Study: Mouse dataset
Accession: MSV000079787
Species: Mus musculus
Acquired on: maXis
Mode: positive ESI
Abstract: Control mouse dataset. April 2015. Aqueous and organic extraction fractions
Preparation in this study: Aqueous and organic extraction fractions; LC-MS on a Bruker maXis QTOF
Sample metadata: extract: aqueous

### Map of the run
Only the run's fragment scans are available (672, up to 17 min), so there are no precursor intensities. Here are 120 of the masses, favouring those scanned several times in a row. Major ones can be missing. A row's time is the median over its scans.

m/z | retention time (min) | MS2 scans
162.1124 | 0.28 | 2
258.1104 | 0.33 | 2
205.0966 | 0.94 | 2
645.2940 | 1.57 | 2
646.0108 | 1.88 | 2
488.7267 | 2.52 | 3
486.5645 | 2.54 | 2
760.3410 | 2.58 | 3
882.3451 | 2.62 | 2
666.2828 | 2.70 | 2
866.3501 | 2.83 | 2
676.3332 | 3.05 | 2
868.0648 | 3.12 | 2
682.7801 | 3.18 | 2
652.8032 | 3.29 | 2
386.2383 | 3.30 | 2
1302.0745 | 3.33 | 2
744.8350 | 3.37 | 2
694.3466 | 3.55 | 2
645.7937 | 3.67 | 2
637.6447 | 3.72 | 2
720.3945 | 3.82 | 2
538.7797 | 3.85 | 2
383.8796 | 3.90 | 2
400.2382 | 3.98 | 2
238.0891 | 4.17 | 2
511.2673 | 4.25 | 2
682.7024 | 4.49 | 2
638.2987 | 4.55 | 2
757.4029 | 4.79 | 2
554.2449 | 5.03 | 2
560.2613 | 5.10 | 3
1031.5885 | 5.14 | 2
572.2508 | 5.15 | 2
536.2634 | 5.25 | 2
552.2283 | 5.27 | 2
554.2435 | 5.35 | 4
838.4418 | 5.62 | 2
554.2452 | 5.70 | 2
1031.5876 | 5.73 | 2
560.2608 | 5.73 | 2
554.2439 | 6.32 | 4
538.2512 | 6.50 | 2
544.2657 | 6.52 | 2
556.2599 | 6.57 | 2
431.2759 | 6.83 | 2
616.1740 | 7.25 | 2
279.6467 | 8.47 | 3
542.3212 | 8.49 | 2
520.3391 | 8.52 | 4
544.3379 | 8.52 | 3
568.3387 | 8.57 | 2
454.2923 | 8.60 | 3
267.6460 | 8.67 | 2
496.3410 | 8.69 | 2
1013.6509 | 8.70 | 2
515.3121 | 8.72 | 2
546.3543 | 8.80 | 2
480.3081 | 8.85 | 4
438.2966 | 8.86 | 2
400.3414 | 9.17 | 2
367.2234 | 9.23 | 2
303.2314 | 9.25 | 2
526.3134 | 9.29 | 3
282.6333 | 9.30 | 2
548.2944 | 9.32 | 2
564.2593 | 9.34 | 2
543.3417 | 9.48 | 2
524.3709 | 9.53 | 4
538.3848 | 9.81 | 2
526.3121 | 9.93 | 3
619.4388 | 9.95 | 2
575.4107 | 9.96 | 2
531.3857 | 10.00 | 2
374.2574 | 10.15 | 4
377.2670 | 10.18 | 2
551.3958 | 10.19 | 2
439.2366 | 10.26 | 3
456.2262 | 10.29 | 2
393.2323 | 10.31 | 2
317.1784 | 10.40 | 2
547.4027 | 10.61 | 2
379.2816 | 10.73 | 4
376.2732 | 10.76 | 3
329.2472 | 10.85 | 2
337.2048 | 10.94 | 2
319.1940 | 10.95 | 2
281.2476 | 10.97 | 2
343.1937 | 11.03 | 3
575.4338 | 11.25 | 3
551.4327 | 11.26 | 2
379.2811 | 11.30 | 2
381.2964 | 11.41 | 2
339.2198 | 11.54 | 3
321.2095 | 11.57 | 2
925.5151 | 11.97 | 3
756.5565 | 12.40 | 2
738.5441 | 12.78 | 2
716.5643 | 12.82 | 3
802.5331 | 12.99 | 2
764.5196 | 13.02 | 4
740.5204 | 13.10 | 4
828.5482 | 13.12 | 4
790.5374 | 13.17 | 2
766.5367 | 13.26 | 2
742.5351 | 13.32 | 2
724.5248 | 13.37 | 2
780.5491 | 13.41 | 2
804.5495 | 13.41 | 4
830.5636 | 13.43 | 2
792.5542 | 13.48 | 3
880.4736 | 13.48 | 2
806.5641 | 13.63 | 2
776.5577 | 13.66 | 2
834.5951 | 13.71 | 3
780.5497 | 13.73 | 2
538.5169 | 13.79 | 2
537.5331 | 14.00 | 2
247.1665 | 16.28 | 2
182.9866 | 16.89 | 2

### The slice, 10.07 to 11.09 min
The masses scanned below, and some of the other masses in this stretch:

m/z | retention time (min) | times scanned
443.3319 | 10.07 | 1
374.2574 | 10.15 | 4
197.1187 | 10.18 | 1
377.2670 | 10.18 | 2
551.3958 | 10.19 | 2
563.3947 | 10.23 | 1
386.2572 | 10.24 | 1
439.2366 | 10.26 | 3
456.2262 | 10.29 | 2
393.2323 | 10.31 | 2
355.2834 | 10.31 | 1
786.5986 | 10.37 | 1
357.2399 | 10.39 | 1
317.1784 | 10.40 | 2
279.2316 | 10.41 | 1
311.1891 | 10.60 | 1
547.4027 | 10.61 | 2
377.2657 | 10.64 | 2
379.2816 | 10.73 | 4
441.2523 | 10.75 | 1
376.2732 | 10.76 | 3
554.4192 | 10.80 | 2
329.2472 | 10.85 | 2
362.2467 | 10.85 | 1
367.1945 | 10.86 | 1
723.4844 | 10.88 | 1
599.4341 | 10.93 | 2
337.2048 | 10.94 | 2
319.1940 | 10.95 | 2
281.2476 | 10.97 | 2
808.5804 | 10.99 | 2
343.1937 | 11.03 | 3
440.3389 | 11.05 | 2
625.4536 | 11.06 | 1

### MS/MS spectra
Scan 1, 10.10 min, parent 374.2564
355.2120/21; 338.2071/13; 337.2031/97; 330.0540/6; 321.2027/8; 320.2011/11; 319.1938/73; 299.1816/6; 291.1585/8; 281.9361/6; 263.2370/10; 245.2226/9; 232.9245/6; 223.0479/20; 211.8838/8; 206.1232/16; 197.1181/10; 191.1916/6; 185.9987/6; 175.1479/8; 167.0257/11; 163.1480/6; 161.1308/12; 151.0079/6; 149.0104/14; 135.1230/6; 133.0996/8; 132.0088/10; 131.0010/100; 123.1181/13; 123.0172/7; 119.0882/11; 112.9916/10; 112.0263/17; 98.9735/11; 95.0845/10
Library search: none. No confident formula. Fragments with one fitting formula: 163.1480 C12H19+.

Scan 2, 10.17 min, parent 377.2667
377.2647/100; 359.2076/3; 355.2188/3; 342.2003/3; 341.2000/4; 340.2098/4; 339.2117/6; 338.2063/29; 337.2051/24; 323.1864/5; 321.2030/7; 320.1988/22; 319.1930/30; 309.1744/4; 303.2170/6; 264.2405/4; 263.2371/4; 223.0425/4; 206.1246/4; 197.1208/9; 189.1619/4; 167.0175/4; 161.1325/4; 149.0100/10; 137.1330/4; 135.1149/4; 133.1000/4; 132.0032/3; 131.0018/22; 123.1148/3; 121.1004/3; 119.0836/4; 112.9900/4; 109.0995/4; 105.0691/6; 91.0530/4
Ion formula probably C23H37O4+. A better scan would help confirm this.

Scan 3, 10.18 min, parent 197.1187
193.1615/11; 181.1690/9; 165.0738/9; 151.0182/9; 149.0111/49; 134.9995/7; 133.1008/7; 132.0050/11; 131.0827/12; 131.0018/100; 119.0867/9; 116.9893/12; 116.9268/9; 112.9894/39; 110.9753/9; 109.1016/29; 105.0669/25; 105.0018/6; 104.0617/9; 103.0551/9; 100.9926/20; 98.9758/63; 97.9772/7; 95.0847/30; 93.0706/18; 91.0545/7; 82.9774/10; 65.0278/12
Likely calcium adduct ion: CaC8H19N3+.

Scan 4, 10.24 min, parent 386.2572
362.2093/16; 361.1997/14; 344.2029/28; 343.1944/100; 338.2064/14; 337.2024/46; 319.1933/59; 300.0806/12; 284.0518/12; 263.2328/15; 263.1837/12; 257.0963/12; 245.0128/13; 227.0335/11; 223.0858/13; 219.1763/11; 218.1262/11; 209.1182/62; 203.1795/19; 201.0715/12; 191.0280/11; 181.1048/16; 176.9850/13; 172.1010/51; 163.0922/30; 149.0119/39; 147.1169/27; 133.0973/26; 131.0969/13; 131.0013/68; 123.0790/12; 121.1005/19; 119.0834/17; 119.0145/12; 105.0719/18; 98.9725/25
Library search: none. No confident formula. Fragments with one fitting formula: 147.1169 C11H15+, 121.1005 C9H13+.

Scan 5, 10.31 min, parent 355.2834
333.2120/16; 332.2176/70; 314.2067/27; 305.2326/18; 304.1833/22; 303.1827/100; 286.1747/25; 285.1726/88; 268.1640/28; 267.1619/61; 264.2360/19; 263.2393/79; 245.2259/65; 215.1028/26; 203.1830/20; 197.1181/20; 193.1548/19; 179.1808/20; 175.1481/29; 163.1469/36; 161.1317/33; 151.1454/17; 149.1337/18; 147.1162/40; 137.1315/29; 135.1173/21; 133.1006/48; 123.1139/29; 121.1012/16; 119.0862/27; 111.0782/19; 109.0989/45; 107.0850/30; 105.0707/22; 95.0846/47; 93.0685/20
Composition C21H39O4+; not identified further. Much of the strong signal is not assigned to this ion.

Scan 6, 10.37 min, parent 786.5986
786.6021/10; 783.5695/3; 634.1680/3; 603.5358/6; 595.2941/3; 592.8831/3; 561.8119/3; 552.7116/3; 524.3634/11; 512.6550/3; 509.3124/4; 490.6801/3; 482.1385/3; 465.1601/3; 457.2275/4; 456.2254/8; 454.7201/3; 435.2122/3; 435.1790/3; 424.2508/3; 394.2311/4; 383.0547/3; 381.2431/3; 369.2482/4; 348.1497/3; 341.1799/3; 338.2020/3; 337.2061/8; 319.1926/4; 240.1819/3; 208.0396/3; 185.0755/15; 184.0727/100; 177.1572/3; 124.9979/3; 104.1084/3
Fragments are those of a phosphatidylcholine. Mass fits PC 36:2, C44H84NO8P, as [M+H]+.
Peaks:
786.6021: C44H85NO8P+ precursor
524.3634: C30H53O5P+•
184.0727: C5H15NO4P+

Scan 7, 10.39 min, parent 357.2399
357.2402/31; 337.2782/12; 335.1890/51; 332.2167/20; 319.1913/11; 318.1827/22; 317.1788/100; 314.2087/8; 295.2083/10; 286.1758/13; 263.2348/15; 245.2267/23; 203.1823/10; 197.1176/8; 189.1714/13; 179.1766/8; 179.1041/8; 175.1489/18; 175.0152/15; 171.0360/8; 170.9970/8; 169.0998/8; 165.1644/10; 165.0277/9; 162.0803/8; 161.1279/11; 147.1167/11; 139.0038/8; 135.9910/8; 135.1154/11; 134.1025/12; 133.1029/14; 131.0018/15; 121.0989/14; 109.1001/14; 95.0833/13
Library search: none. No confident formula. Fragments with one fitting formula: 165.1644 C12H21+, 147.1167 C11H15+.

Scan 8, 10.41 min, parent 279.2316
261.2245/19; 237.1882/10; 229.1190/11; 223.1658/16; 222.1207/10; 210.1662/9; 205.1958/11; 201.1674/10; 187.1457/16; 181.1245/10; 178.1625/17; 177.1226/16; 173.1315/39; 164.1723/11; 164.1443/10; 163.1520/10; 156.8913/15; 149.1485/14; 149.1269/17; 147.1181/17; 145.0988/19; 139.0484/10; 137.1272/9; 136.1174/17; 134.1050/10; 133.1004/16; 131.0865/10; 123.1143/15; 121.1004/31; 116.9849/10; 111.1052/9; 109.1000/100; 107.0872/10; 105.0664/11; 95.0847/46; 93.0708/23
Composition C18H31O2+; not identified further.

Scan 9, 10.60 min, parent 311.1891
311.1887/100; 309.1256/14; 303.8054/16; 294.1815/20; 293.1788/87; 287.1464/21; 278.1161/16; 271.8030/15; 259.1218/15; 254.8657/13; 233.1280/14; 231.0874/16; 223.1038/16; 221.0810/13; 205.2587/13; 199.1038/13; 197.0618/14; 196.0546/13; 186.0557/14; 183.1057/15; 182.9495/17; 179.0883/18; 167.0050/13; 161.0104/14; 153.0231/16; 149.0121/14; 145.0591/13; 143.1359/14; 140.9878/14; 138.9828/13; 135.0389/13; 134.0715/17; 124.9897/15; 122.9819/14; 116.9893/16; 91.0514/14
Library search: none. No confident formula. Precursor loses H2O to 293.1788.

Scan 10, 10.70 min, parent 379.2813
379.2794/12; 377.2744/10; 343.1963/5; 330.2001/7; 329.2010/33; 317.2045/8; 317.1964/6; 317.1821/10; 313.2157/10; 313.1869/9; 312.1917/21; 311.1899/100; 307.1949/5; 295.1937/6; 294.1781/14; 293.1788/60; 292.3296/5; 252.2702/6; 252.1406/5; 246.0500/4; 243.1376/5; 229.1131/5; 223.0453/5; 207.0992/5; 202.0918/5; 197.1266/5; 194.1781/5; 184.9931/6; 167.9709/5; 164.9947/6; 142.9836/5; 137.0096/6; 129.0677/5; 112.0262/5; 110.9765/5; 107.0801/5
Ion formula probably C23H39O4+. A better scan would help confirm this. Much of the strong signal is not assigned to this ion.

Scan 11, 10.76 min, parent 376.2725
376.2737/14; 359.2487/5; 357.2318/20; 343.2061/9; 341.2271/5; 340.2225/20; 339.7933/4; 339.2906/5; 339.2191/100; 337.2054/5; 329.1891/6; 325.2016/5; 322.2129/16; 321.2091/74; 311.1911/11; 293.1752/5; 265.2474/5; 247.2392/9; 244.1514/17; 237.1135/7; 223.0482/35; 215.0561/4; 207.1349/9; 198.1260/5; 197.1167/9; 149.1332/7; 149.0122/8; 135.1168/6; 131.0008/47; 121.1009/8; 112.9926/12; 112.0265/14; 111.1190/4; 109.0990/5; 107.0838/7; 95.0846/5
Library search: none. No confident formula. Fragments with one fitting formula: 149.1332 C11H17+, 135.1168 C10H15+, 121.1009 C9H13+.

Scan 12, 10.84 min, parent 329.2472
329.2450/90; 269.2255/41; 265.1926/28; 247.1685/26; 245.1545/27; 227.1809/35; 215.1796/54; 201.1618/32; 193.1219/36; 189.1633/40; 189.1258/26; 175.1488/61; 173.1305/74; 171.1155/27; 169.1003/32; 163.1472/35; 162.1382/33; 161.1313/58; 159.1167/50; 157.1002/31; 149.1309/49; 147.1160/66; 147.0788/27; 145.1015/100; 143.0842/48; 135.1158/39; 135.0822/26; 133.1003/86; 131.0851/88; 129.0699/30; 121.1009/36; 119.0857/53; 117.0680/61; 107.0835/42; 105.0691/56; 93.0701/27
C22H32O2, [M+H]+: FA 22:6 or an isomer (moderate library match).
Peaks:
329.2450: C22H33O2+ precursor
269.2255: C20H29+ loss of C2H4O2
247.1685: C16H23O2+ loss of C6H10
215.1796: C16H23+ loss of C6H10O2
201.1618: C15H21+ loss of C7H12O2
193.1219: C12H17O2+ loss of C10H16
189.1633: C14H21+ loss of C8H12O2
175.1488: C13H19+ loss of C9H14O2
171.1155: C13H15+ loss of C9H18O2
169.1003: C13H13+ loss of C9H20O2
163.1472: C12H19+ loss of C10H14O2
161.1313: C12H17+ loss of C10H16O2
159.1167: C12H15+ loss of C10H18O2
157.1002: C12H13+ loss of C10H20O2
149.1309: C11H17+ loss of C11H16O2
147.1160: C11H15+ loss of C11H18O2
145.1015: C11H13+ loss of C11H20O2
143.0842: C11H11+ loss of C11H22O2
135.1158: C10H15+ loss of C12H18O2
133.1003: C10H13+ loss of C12H20O2
131.0851: C10H11+ loss of C12H22O2
129.0699: C10H9+
121.1009: C9H13+
119.0857: C9H11+
105.0691: C8H9+
93.0701: C7H9+

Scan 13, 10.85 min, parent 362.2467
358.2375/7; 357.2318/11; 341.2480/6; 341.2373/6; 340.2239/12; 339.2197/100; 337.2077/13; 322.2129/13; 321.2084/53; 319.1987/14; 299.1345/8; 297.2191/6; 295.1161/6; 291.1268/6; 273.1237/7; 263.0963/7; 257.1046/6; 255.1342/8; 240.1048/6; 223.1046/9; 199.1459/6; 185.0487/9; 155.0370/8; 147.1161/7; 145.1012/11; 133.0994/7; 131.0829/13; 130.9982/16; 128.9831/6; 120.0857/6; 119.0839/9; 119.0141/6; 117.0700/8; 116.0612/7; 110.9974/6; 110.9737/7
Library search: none. No confident formula. Fragments with one fitting formula: 147.1161 C11H15+, 145.1012 C11H13+, 117.0700 C9H9+.

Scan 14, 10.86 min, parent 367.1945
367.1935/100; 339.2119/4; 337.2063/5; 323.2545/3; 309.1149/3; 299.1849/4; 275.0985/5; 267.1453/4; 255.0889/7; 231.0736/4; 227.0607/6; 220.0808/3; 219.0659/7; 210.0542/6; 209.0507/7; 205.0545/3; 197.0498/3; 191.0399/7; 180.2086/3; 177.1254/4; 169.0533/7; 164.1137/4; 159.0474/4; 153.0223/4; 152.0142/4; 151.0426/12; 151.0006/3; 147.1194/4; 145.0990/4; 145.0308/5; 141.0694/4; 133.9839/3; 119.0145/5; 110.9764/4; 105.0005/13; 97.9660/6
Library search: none. No confident formula. Precursor loses C8H13NO5 to 164.1137. Fragments with one fitting formula: 141.0694 C11H9+.

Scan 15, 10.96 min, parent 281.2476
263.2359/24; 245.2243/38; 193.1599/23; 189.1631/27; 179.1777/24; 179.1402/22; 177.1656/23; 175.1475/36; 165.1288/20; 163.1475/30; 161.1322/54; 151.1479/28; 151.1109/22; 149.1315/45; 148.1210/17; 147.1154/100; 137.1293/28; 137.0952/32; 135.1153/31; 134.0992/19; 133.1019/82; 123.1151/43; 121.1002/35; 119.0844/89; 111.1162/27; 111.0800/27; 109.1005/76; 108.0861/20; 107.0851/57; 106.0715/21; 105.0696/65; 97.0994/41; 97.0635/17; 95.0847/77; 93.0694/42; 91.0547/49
Composition C18H33O2+; not identified further.
Peaks:
263.2359: C18H31O+ loss of H2O
245.2243: C18H29+ loss of 2 H2O
179.1777: C13H23+ loss of C5H10O2
163.1475: C12H19+ loss of C6H14O2
151.1479: C11H19+ loss of C7H14O2
151.1109: C10H15O+ loss of C8H18O
149.1315: C11H17+ loss of C7H16O2
147.1154: C11H15+
137.0952: C9H13O+ loss of C9H20O
135.1153: C10H15+ loss of C8H18O2
133.1019: C10H13+
121.1002: C9H13+ loss of C9H20O2
119.0844: C9H11+
111.1162: C8H15+ loss of C10H18O2
111.0800: C7H11O+ loss of C11H22O
109.1005: C8H13+ loss of C10H20O2
107.0851: C8H11+ loss of C10H22O2
105.0696: C8H9+
97.0635: C6H9O+ loss of C12H24O
95.0847: C7H11+ loss of C11H22O2
93.0694: C7H9+ loss of C11H24O2
91.0547: C7H7+

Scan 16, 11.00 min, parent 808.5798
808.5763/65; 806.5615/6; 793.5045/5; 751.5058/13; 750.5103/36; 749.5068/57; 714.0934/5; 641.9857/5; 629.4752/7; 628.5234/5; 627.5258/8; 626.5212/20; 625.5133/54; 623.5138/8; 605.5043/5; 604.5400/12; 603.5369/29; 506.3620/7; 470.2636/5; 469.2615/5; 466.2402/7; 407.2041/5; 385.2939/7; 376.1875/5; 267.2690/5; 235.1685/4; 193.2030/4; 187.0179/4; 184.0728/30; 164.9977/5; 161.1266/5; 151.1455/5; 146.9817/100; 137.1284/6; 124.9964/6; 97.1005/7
Composition C44H84NNaO8P+; not identified further. Class: Glycerophospholipids.
Peaks:
808.5763: C44H84NNaO8P+ precursor
751.5058: C40H75NNaO8P+•
750.5103: C41H76NaO8P+•
749.5068: C41H75NaO8P+ loss of C3H9N
506.3620: C26H53NO6P+
267.2690: C18H35O+
235.1685: C15H23O2+
146.9817: C2H5NaO4P+
97.1005: C7H13+

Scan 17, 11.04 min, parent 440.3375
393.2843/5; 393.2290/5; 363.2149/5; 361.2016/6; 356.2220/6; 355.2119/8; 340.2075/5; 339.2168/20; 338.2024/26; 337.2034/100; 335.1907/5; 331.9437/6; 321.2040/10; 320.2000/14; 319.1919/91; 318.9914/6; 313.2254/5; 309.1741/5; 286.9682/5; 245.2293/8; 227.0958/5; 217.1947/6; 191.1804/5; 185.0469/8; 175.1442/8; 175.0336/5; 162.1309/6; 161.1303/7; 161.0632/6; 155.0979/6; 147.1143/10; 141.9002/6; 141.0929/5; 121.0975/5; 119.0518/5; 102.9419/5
Ion formula probably C25H46NO5+. Much of the strong signal is not assigned to this ion.

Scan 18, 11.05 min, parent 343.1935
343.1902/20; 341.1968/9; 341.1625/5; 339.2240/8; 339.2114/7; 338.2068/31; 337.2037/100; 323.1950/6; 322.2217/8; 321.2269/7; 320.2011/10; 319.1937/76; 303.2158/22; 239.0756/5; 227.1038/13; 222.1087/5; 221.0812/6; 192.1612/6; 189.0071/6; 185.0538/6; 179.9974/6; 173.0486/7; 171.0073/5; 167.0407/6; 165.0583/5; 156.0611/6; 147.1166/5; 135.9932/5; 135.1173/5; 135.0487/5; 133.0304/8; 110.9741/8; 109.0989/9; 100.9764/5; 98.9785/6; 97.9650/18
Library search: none. No confident formula. Fragments with one fitting formula: 147.1166 C11H15+, 135.1173 C10H15+.

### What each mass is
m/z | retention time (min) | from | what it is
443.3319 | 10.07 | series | probably a PEG-type polymer or detergent, one of a series with steps of C2H4O
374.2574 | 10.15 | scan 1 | not assigned
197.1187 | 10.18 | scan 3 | probably a calcium adduct ion
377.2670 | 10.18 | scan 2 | tentatively C23H37O4+
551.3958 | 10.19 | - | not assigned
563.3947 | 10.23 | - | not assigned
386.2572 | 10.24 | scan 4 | not assigned
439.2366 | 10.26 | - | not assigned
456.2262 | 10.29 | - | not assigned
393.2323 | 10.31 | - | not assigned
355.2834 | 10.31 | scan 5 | probably C21H39O4+ (the spectrum may be mixed)
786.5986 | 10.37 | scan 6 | PC 36:2, C44H84NO8P [M+H]+
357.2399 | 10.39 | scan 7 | not assigned
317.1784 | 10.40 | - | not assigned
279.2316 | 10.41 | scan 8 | probably C18H31O2+
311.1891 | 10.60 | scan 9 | not assigned
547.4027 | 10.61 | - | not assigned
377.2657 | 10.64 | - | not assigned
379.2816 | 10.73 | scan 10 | tentatively C23H39O4+ (the spectrum may be mixed)
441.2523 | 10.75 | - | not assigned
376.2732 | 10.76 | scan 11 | not assigned
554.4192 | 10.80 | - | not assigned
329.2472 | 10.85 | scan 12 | tentatively FA 22:6 or an isomer, C22H32O2 [M+H]+
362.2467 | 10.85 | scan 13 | not assigned
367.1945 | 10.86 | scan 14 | not assigned
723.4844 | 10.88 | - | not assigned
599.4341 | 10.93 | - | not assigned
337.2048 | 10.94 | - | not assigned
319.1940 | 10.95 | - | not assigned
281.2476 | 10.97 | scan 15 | C18H33O2+
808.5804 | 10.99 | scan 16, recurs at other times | C44H84NNaO8P+ (perhaps background, or a peak's tail)
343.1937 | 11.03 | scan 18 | not assigned
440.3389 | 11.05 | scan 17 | tentatively C25H46NO5+ (the spectrum may be mixed)
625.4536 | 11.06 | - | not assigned